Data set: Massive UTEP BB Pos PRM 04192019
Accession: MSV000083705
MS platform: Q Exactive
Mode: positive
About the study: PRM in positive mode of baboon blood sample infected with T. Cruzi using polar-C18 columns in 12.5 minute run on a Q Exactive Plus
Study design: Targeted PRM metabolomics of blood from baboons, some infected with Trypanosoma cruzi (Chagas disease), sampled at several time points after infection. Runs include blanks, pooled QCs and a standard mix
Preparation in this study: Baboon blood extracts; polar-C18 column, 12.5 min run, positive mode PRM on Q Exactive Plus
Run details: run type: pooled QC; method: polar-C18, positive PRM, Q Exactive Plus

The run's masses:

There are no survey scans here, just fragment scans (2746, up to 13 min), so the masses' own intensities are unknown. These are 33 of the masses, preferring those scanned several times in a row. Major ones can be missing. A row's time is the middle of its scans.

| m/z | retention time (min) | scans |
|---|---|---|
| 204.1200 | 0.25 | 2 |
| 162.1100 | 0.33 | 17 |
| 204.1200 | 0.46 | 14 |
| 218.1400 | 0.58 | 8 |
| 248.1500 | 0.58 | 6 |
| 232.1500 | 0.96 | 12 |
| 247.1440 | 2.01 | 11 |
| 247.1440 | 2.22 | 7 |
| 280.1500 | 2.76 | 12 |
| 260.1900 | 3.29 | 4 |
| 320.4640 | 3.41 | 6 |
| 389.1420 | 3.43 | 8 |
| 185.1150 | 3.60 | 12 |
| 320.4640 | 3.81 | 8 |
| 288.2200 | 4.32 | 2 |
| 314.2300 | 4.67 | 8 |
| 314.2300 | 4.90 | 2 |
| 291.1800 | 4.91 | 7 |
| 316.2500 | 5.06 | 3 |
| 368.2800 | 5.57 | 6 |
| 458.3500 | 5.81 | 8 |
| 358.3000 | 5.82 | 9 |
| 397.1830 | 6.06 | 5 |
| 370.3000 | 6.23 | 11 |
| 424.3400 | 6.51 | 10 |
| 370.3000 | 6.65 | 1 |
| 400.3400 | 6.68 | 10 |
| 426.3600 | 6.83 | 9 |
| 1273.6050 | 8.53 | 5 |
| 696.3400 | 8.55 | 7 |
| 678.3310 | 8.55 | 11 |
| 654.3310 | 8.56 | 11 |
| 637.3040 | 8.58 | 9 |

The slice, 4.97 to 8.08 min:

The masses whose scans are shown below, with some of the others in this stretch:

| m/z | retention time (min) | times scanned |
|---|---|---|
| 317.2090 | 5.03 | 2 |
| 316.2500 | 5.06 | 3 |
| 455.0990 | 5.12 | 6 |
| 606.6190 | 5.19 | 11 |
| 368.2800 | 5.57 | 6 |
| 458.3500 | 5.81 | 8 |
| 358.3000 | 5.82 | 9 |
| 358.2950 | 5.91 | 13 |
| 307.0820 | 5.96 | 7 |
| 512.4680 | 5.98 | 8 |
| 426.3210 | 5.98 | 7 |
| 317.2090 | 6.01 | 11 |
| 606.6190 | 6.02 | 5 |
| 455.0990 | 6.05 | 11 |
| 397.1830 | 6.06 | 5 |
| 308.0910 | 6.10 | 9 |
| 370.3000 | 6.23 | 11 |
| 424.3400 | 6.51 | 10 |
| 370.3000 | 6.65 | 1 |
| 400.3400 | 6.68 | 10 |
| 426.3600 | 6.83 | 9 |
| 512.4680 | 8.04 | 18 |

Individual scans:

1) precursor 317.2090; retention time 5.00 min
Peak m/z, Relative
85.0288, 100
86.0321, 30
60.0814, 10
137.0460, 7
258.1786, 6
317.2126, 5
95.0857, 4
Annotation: Composition C20H29O3+; not identified further.
Peaks: 85.0288 C4H5O2+; 95.0857 C7H11+; 317.2126 C20H29O3+ (precursor)

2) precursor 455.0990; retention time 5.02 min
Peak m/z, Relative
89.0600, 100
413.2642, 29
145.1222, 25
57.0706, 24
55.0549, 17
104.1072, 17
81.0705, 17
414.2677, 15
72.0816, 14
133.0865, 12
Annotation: Low-mass fragments fit 104.1072 C5H14NO+, 89.0600 C4H9O2+, 81.0705 C6H9+, 72.0816 C4H10N+, 57.0706 C4H9+, 55.0549 C4H7+. No formula scored well. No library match.

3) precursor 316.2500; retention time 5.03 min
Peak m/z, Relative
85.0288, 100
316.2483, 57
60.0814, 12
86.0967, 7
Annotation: Composition C17H34NO4+; not identified further.
Peaks: 60.0814 C3H10N+; 85.0288 C4H5O2+; 86.0967 C5H12N+; 316.2483 C17H34NO4+ (precursor)

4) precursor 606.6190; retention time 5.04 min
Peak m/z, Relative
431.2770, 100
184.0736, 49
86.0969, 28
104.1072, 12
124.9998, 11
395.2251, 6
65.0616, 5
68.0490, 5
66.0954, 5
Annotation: Low-mass fragments fit 104.1072 C5H14NO+, 86.0969 C5H12N+. No formula scored well. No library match.

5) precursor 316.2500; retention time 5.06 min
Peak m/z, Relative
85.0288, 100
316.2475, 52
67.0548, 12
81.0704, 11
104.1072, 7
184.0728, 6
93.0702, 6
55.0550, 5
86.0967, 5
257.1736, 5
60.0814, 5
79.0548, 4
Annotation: Tentative: CAR 10:0 (C17H33NO4, [M+H]+). The spectrum gives chain length, not branching or attachment site.
Peaks: 60.0814 C3H10N+; 81.0704 C6H9+; 85.0288 C4H5O2+; 257.1736 C14H25O4+ loss of C3H9N; 316.2475 C17H34NO4+ (precursor)

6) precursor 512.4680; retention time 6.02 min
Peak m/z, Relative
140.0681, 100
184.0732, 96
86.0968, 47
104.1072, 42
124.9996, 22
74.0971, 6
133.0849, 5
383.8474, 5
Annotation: Low-mass fragments fit 104.1072 C5H14NO+, 86.0968 C5H12N+, 74.0971 C4H12N+. No formula scored well. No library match.

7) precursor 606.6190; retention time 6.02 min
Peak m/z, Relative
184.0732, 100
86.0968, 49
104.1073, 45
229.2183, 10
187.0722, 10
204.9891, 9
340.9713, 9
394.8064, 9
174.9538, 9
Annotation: Low-mass fragments fit 104.1073 C5H14NO+, 86.0968 C5H12N+. No formula scored well. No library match.

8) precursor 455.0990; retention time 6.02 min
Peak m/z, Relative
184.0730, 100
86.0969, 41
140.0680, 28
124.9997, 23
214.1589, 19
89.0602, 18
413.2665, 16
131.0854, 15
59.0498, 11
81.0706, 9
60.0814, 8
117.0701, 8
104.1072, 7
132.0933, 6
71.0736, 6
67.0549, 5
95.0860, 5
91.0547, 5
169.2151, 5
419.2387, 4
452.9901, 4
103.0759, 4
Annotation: Low-mass fragments fit 117.0701 C9H9+, 104.1072 C5H14NO+, 95.0860 C7H11+, 91.0547 C7H7+, 89.0602 C4H9O2+, 86.0969 C5H12N+, 81.0706 C6H9+, 67.0549 C5H7+, 60.0814 C3H10N+, 59.0498 C3H7O+. No formula scored well. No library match.

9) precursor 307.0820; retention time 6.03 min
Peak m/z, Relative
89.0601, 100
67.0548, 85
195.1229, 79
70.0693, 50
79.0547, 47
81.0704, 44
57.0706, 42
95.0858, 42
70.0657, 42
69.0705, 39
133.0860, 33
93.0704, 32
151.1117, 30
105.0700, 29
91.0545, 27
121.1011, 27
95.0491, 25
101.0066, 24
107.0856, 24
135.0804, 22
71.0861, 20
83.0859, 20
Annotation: Best ion formula, uncertain: C16H11N4O3+. This spectrum alone may not be enough to confirm it.

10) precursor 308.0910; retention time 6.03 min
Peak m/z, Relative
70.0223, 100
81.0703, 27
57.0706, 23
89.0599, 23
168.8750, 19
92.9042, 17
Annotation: Best ion formula, uncertain: C16H15NNaO4+. Another ion of the same compound would help confirm this.

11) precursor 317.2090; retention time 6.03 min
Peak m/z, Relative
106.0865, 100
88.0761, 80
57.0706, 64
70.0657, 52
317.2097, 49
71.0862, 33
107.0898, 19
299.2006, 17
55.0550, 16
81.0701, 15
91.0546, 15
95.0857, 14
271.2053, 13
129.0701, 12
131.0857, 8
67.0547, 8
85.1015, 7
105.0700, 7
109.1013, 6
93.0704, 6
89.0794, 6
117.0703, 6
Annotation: Losses from the precursor: H2O to 299.2006, CH2O2 to 271.2053. Low-mass fragments fit 131.0857 C10H11+, 129.0701 C10H9+, 117.0703 C9H9+, 109.1013 C8H13+, 106.0865 C4H12NO2+, 105.0700 C8H9+, 95.0857 C7H11+, 93.0704 C7H9+, 91.0546 C7H7+, 88.0761 C4H10NO+, 85.1015 C6H13+, 81.0701 C6H9+, 71.0862 C5H11+, 70.0657 C4H8N+, 67.0547 C5H7+, 57.0706 C4H9+, 55.0550 C4H7+. Tentative formulas, best first: C15H29N2O5+ 0.12. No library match.

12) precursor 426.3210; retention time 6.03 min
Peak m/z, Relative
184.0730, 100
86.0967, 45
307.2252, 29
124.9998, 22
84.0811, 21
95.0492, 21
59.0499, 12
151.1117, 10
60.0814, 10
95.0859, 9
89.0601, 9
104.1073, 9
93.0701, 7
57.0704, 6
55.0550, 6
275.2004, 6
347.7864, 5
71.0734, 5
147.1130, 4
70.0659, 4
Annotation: Low-mass fragments fit 104.1073 C5H14NO+, 95.0859 C7H11+, 93.0701 C7H9+, 89.0601 C4H9O2+, 86.0967 C5H12N+, 84.0811 C5H10N+, 60.0814 C3H10N+, 59.0499 C3H7O+, 57.0704 C4H9+, 55.0550 C4H7+. No formula scored well. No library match.

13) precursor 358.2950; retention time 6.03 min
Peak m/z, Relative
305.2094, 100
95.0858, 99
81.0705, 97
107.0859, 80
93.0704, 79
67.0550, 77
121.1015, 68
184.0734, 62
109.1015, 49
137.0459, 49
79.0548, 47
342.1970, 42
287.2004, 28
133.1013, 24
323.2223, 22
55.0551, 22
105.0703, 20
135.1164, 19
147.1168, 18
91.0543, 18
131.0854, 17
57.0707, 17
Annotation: Low-mass fragments fit 133.1013 C10H13+, 121.1015 C9H13+, 109.1015 C8H13+, 107.0859 C8H11+, 105.0703 C8H9+, 95.0858 C7H11+, 93.0704 C7H9+, 91.0543 C7H7+, 81.0705 C6H9+, 79.0548 C6H7+, 67.0550 C5H7+, 57.0707 C4H9+, 55.0551 C4H7+. No formula scored well. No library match.

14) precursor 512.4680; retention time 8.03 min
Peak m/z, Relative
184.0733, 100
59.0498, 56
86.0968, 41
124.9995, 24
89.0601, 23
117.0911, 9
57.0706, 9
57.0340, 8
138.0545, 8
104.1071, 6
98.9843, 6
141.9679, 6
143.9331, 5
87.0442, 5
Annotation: Low-mass fragments fit 104.1071 C5H14NO+, 89.0601 C4H9O2+, 86.0968 C5H12N+, 59.0498 C3H7O+, 57.0706 C4H9+, 57.0340 C3H5O+. No formula scored well. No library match.

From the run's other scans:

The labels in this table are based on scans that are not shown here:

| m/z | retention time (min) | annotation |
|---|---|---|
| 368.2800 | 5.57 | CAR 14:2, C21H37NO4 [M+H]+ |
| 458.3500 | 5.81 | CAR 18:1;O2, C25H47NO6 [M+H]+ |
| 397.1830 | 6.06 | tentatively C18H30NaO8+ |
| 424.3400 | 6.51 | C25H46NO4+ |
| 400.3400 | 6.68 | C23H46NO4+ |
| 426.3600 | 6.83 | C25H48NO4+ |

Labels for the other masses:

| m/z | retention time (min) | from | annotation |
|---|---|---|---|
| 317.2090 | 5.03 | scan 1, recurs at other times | C20H29O3+ (perhaps background, or a peak's tail) |
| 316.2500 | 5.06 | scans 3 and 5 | tentatively CAR 10:0 or an isomer, C17H33NO4 [M+H]+ |
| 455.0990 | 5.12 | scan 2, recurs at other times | no label (perhaps background, or a peak's tail) |
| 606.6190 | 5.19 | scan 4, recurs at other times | no label (perhaps background, or a peak's tail) |
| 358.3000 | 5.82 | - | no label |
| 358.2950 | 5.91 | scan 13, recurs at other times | no label (perhaps background, or a peak's tail) |
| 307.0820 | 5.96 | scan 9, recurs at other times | tentatively C16H11N4O3+ (perhaps background, or a peak's tail) |
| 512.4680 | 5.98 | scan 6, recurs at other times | no label (perhaps background, or a peak's tail) |
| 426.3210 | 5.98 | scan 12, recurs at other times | no label (perhaps background, or a peak's tail) |
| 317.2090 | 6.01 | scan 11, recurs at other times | no label (perhaps background, or a peak's tail) |
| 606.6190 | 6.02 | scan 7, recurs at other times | no label (perhaps background, or a peak's tail) |
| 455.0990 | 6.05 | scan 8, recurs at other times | no label (perhaps background, or a peak's tail) |
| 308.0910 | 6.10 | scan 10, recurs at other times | tentatively C16H15NNaO4+ (perhaps background, or a peak's tail) |
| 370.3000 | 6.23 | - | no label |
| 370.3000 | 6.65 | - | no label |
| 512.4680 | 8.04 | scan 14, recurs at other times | no label (perhaps background, or a peak's tail) |